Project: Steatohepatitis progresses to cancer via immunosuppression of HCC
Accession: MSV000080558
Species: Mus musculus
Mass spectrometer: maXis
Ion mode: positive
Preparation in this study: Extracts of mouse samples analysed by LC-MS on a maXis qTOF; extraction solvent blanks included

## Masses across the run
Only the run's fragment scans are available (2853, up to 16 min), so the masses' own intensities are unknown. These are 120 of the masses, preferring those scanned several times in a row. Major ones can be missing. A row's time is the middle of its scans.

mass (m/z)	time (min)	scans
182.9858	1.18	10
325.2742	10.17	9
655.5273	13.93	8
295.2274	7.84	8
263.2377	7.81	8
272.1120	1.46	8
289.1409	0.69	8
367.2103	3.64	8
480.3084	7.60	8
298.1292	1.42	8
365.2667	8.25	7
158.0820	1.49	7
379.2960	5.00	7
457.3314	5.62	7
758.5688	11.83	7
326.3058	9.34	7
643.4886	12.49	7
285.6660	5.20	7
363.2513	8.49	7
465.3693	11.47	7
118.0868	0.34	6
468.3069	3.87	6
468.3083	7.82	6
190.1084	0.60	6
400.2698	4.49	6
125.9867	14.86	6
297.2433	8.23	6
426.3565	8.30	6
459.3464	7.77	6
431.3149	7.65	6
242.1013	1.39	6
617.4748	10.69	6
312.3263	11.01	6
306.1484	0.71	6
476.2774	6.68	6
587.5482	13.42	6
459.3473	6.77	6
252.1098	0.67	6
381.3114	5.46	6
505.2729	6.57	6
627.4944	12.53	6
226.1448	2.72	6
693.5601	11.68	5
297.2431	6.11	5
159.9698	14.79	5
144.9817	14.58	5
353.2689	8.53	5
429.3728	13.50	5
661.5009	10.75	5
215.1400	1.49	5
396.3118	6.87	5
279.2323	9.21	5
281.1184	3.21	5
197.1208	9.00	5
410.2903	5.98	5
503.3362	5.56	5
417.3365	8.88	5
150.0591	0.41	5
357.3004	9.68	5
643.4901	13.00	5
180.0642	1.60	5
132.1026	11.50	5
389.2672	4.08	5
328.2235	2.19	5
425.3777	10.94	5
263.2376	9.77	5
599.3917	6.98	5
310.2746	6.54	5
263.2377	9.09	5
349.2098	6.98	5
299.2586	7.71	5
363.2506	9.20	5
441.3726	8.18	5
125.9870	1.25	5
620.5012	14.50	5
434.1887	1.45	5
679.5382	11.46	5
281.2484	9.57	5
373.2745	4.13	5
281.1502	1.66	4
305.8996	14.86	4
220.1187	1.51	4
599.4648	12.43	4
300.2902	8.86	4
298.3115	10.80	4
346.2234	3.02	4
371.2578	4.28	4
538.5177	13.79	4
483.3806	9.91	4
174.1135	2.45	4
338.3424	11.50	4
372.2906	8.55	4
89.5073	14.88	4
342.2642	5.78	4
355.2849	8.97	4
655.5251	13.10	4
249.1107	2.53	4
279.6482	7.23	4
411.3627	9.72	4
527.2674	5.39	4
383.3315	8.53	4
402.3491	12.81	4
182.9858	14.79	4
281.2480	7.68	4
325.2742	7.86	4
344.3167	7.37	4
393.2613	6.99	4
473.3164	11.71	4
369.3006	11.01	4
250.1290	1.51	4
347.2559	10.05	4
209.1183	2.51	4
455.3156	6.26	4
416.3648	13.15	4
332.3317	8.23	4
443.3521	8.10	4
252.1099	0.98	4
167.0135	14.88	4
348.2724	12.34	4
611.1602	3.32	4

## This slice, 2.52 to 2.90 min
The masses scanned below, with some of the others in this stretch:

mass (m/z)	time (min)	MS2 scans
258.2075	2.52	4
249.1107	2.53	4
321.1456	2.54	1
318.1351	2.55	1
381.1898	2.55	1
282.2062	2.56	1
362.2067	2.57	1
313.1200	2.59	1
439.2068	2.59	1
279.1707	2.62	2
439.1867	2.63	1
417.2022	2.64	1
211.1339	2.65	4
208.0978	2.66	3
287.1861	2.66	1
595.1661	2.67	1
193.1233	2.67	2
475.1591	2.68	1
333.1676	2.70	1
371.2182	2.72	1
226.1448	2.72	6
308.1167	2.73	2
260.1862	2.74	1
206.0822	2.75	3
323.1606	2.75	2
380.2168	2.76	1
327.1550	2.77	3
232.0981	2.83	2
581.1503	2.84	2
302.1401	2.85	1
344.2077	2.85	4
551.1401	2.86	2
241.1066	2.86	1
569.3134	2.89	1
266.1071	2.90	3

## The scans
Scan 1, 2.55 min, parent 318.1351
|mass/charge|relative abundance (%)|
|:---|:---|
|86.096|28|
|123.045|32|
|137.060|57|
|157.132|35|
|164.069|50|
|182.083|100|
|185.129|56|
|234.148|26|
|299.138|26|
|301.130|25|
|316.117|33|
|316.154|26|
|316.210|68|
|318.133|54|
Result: By mass alone: 86.096 C5H12N+. Often a marker: 86.096 (leucine or isoleucine immonium); isomers are possible.

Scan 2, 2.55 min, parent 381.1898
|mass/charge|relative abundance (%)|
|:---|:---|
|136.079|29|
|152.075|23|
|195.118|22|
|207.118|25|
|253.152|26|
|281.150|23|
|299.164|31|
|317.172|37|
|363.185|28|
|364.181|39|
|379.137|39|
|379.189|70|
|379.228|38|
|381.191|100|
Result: Ion formula probably C20H29O7+. A better scan would help confirm this.

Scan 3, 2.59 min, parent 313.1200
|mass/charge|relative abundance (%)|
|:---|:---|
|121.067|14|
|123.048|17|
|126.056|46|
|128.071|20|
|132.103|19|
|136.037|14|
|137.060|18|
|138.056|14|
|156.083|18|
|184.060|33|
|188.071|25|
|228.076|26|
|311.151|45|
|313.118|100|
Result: By mass alone: 138.056 C7H8NO2+, 132.103 C6H14NO2+, 126.056 C6H8NO2+.

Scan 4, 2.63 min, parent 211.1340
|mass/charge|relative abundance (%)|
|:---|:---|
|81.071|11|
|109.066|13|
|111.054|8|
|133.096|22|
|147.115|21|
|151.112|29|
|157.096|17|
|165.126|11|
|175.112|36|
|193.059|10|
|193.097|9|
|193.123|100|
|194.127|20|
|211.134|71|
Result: Ion formula C12H19O3+; adduct and structure open.
Peak formulas, by exact mass: 211.134 precursor | 193.123 C12H17O2+ (H2O lost) | 175.112 C12H15O+ (2 H2O lost) | 151.112 C10H15O+ (C2H4O2 lost) | 109.066 C7H9O+ (C5H10O2 lost) | 81.071 C6H9+ (C6H10O3 lost)

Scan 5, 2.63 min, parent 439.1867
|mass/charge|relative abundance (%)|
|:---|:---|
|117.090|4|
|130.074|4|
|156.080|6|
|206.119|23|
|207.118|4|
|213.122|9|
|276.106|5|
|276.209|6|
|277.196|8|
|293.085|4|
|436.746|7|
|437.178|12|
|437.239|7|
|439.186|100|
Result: Ion formula probably C24H27N2O6+. A better scan would help confirm this.

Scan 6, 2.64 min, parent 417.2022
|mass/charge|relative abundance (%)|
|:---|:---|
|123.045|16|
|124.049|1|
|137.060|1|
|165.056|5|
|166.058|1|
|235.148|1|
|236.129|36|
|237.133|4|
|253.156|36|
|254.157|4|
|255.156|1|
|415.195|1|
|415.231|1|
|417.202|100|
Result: Likely formula C22H28N2O6 ([M+H]+, ion C22H29N2O6+).
Possible structures for C22H28N2O6 [M+H]+ (probability): O=C(CCc1ccc(O)c(O)c1)NCCCCNC(=O)CCc1ccc(O)c(O)c1 (in silico): 0.21 | O=C(CCc1ccc(O)cc1O)NCCCCNC(=O)CCc1ccc(O)cc1O: 0.04 | not listed: 0.75
Peak formulas, by exact mass: 417.202 precursor | 253.156 C13H21N2O3+ (C9H8O3 lost) | 236.129 C13H18NO3+ (C9H11NO3 lost) | 165.056 C9H9O3+ | 123.045 C7H7O2+

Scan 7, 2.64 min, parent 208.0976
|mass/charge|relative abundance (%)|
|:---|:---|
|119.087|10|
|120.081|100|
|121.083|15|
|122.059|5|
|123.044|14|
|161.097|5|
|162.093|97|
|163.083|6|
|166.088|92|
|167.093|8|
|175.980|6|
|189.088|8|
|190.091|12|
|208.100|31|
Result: Ion formula C11H14NO3+; adduct and structure open. A better scan would help confirm this.

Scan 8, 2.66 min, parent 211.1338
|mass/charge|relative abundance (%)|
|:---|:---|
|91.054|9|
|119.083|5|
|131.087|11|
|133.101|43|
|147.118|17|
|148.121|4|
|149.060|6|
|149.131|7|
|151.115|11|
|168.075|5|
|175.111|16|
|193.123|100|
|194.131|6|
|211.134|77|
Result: Likely formula C12H18O3 ([M+H]+, ion C12H19O3+).
Possible structures for C12H18O3 [M+H]+ (probability): Jasmonic acid, CCC=CCC1C(=O)CCC1CC(=O)O: 0.25 | Botryosphaerinone, CCC=CCC1CC(=O)CC1CC(=O)O: 0.04 | not listed: 0.71
Peak formulas, by exact mass: 211.134 precursor | 193.123 C12H17O2+ (H2O lost) | 175.111 C12H15O+ (2 H2O lost) | 149.060 C9H9O2+ | 133.101 C10H13+ (C2H6O3 lost) | 91.054 C7H7+ (C5H12O3 lost)

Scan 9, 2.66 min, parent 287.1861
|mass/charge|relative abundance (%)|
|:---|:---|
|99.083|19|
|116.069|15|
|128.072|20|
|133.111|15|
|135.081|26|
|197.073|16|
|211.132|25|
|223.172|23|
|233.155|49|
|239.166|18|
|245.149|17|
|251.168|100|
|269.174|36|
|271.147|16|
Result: Neutral losses: 3 H2O to 233.155.

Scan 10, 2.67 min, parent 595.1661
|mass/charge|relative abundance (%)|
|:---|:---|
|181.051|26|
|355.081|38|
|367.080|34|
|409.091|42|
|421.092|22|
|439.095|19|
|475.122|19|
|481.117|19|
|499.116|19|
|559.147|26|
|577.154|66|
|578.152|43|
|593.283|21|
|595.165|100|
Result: Ion formula C27H31O15+; adduct and structure open. Class: Flavonoids.
Peak formulas, by exact mass: 595.165 precursor | 577.154 C27H29O14+ (H2O lost) | 559.147 C27H27O13+ (2 H2O lost) | 481.117 C18H25O15+ (C9H6 lost) | 475.122 C23H23O11+ (C4H8O4 lost) | 367.080 C20H15O7+ | 355.081 C19H15O7+ | 181.051 C9H9O4+

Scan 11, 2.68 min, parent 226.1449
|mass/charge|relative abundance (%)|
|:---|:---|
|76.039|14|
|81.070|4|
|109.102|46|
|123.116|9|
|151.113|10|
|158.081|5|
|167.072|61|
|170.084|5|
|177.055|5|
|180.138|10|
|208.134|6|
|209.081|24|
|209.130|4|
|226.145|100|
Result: Ion formula C12H20NO3+; adduct and structure open.
Peak formulas, by exact mass: 226.145 precursor | 208.134 C12H18NO2+ (H2O lost) | 180.138 C11H18NO+ (CH2O2 lost) | 167.072 C9H11O3+ (C3H9N lost) | 158.081 C7H12NO3+ (C5H8 lost) | 109.102 C8H13+ (C4H7NO3 lost) | 81.070 C6H9+ (C6H11NO3 lost) | 76.039 C2H6NO2+ (C10H14O lost)

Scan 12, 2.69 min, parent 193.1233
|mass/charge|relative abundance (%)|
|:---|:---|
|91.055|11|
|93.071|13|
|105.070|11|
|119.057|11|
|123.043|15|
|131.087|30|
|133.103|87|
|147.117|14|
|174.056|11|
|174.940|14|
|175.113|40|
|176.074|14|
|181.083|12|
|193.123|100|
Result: Appears at about the same time as scan 8, and the two masses fit one molecule, C12H18O3, as [M+H]+ there and [M+H-H2O]+ here. So this ion is probably C12H17O2+.

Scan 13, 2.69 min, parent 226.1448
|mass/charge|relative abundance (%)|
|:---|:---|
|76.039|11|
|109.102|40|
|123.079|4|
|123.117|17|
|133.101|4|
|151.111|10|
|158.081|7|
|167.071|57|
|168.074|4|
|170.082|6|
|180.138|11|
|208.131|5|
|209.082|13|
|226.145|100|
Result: Ion formula C12H20NO3+; adduct and structure open. Class: Carboxylic acids and derivatives.
Peak formulas, by exact mass: 226.145 precursor | 180.138 C11H18NO+ (CH2O2 lost) | 170.082 C8H12NO3+ (C4H8 lost) | 167.071 C9H11O3+ (C3H9N lost) | 158.081 C7H12NO3+ (C5H8 lost) | 151.111 C10H15O+ (C2H5NO2 lost) | 133.101 C10H13+ (C2H7NO3 lost) | 123.117 C9H15+ (C3H5NO3 lost) | 109.102 C8H13+ (C4H7NO3 lost) | 76.039 C2H6NO2+ (C10H14O lost)

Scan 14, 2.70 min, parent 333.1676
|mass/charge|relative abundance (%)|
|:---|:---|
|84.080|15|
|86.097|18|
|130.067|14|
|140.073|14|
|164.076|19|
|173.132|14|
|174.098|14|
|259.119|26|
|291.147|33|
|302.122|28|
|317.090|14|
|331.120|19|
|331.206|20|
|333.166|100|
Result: By mass alone: 86.097 C5H12N+, 84.080 C5H10N+. Often a marker: 86.097 (leucine or isoleucine immonium), 84.080 (lysine or pipecolate immonium); isomers are possible.

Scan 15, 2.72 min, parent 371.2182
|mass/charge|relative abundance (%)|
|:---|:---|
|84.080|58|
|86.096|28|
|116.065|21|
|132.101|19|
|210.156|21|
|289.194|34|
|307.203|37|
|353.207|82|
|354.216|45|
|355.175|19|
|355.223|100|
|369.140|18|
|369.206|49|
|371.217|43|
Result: Neutral losses: H2O to 353.207, CH2O2 + H2O to 307.203. By mass alone: 86.096 C5H12N+, 84.080 C5H10N+. Often a marker: 86.096 (leucine or isoleucine immonium), 84.080 (lysine or pipecolate immonium); isomers are possible.

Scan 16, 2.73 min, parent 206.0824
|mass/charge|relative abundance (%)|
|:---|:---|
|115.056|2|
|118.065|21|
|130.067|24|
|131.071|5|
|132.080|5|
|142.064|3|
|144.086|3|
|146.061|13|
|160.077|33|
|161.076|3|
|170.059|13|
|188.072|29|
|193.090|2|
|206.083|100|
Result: C11H11NO3, seen as [M+H]+. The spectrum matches Indolelactic acid, O=C(O)C(O)Cc1c[nH]c2ccccc12 (MSI level 2). Isomers are not excluded.
Peak formulas, by exact mass: 206.083 precursor | 188.072 C11H10NO2+ (H2O lost) | 170.059 C11H8NO+ (2 H2O lost) | 160.077 C10H10NO+ (CH2O2 lost) | 146.061 C9H8NO+ (C2H4O2 lost) | 132.080 C9H10N+ (C2H2O3 lost) | 118.065 C8H8N+ (C3H4O3 lost)

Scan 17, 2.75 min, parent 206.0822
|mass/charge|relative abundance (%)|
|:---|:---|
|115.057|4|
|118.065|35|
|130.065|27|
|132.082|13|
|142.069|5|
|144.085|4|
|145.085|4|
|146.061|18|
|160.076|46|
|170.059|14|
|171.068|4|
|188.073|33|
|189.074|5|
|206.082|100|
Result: [M+H]+ of Indolelactic acid (C11H11NO3); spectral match. O=C(O)C(O)Cc1c[nH]c2ccccc12. Belongs to Organoheterocyclic compounds / Indoles and derivatives.
Peak formulas, by exact mass: 206.082 precursor | 160.076 C10H10NO+ (CH2O2 lost) | 146.061 C9H8NO+ (C2H4O2 lost) | 132.082 C9H10N+ (C2H2O3 lost) | 130.065 C9H8N+ indolylmethyl (quinolinium) | 118.065 C8H8N+ (C3H4O3 lost)

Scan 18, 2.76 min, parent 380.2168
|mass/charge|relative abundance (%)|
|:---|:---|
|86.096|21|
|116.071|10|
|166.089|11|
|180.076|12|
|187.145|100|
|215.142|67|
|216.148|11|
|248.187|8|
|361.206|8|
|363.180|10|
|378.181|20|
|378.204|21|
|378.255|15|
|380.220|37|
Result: Likely formula C19H29N3O5 ([M+H]+, ion C19H30N3O5+). A better scan would help confirm this.
Possible structures for C19H29N3O5 [M+H]+ (probability): Thr-Ile-Phe, CCC(C)C(NC(=O)C(N)C(C)O)C(=O)NC(Cc1ccccc1)C(=O)O: 0.11 | Thr-Leu-Phe, CC(C)CC(NC(=O)C(N)C(C)O)C(=O)NC(Cc1ccccc1)C(=O)O: 0.06 | Leu-Thr-Phe, CC(C)CC(N)C(=O)NC(C(=O)NC(Cc1ccccc1)C(=O)O)C(C)O: 0.04 | not listed: 0.79
Peak formulas, by exact mass: 380.220 precursor | 248.187 C12H26NO4+ (C7H4N2O lost) | 215.142 C13H17N3+• | 187.145 C9H19N2O2+ (C10H11NO3 lost) | 180.076 C8H10N3O2+ | 116.071 C5H10NO2+ | 86.096 C5H12N+

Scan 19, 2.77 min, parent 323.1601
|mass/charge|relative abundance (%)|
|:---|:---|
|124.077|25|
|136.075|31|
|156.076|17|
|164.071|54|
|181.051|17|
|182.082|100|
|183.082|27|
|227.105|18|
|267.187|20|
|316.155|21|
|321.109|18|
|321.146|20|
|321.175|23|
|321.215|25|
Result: Ion formula probably C16H23N2O5+.

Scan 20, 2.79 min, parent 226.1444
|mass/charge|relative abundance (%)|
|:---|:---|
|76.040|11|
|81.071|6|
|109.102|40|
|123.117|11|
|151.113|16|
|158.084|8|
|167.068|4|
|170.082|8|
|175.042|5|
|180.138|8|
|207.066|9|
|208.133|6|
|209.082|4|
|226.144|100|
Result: Ion formula C12H20NO3+; adduct and structure open. Class: Carboxylic acids and derivatives. A better scan would help confirm this.
Peak formulas, by exact mass: 226.144 precursor | 208.133 C12H18NO2+ (H2O lost) | 180.138 C11H18NO+ (CH2O2 lost) | 170.082 C8H12NO3+ (C4H8 lost) | 123.117 C9H15+ (C3H5NO3 lost) | 109.102 C8H13+ (C4H7NO3 lost) | 81.071 C6H9+ (C6H11NO3 lost) | 76.040 C2H6NO2+ (C10H14O lost)

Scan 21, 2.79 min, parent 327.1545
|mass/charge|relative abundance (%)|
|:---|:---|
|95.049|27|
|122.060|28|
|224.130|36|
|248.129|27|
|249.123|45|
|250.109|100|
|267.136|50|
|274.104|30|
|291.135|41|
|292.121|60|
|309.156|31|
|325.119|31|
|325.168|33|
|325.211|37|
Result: Ion formula probably C15H23N2O6+. A better scan would help confirm this.

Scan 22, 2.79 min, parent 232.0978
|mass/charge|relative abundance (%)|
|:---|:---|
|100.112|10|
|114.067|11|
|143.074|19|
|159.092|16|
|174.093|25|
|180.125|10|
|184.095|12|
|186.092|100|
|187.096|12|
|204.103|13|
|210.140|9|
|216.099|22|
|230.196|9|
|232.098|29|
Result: Ion formula C13H14NO3+; adduct and structure open. A better scan would help confirm this.
Possible structures for C13H13NO3 [M+H]+ (probability): (4,6-Dimethyl-2-oxo-2H-quinolin-1-yl)-acetic acid, Cc1ccc2c(c1)c(C)cc(=O)n2CC(=O)O: 0.11 | C=C1C(=O)OC2CCCn3c(C=O)ccc3C12: 0.04 | not listed: 0.85
Peak formulas, by exact mass: 232.098 precursor | 204.103 C12H14NO2+ (CO lost) | 186.092 C12H12NO+ (CH2O2 lost) | 174.093 C11H12NO+ (C2H2O2 lost) | 143.074 C10H9N+•

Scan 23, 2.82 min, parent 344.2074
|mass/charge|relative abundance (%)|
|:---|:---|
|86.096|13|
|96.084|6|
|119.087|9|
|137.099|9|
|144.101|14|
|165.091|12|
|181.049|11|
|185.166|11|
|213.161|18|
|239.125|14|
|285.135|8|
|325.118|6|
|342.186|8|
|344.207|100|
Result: Neutral losses: C3H9N to 285.135. By mass alone: 86.096 C5H12N+. Often a marker: 86.096 (leucine or isoleucine immonium); isomers are possible.

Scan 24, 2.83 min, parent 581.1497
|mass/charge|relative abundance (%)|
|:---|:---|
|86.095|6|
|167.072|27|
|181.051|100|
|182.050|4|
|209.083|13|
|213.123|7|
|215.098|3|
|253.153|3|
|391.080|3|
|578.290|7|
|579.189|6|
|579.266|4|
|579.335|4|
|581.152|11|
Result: Ion formula probably C26H29O15+.
Peak formulas, by exact mass: 581.152 precursor | 181.051 C9H9O4+

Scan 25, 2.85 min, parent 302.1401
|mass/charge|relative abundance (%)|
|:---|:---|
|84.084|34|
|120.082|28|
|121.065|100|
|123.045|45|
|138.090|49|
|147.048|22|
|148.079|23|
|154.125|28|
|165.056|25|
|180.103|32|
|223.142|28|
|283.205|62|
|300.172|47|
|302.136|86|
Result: By mass alone: 123.045 C7H7O2+.

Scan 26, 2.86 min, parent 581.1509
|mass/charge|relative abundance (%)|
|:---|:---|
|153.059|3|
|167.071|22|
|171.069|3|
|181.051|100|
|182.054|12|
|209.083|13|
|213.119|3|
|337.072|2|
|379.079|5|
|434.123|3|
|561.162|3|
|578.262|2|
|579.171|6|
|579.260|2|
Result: Ion formula probably C26H29O15+. A better scan would help confirm this.
Peak formulas, by exact mass: 209.083 C11H13O4+ | 181.051 C9H9O4+ | 167.071 C9H11O3+

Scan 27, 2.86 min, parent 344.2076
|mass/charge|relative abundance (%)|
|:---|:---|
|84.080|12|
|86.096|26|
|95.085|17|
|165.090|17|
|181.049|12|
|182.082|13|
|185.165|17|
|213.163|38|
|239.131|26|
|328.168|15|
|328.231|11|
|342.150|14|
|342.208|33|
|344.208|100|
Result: Ion formula probably C17H30NO6+. This spectrum alone may not be enough to confirm it.

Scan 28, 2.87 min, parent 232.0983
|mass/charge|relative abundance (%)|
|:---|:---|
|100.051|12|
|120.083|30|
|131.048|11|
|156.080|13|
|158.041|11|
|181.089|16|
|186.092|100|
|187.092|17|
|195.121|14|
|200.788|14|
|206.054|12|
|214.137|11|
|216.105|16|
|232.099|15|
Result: Ion formula C13H14NO3+; adduct and structure open. A better scan would help confirm this. Much of the strong signal is not assigned to this ion.

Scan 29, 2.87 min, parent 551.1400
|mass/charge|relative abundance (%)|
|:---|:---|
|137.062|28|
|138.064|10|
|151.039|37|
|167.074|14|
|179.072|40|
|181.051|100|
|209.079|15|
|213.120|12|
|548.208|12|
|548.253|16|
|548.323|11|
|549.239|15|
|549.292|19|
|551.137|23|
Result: Ion formula C25H27O14+; adduct and structure open. A better scan would help confirm this.

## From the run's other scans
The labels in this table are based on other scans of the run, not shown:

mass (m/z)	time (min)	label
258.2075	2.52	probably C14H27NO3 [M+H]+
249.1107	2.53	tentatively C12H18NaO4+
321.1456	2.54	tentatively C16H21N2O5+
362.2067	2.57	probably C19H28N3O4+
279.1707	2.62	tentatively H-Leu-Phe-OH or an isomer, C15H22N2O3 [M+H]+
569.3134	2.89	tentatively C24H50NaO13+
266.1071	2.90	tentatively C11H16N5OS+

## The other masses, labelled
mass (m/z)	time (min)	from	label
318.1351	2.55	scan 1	unknown
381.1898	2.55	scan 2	tentatively C20H29O7+
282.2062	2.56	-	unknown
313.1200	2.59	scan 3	unknown
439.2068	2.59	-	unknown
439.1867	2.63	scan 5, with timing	tentatively C24H27N2O6+, though it may just be [M+Na]+ of the molecule that gives 417.2022 (C22H28N2O6)
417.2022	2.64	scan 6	probably C22H28N2O6 [M+H]+
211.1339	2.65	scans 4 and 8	probably C12H18O3 [M+H]+
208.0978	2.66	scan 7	probably C11H14NO3+
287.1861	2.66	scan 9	unknown
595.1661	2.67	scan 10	C27H31O15+
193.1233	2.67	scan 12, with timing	probably [M+H-H2O]+ of the molecule that gives 211.1339 (C12H18O3)
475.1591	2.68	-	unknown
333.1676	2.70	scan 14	unknown
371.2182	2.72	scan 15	unknown
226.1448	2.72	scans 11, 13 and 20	C12H20NO3+
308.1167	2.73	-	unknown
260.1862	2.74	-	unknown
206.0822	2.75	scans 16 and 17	putatively Indolelactic acid, C11H11NO3 [M+H]+
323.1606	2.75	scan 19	tentatively C16H23N2O5+
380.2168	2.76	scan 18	probably C19H29N3O5 [M+H]+
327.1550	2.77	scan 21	tentatively C15H23N2O6+
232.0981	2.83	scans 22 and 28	probably C13H14NO3+
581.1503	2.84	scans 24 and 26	tentatively C26H29O15+
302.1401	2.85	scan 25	unknown
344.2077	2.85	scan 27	tentatively C17H30NO6+
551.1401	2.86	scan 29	probably C25H27O14+
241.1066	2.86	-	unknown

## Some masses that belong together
- At 2.65 min, 2 masses probably come from one molecule, C12H18O3: 211.1339 [M+H]+ and 193.1233 [M+H-H2O]+.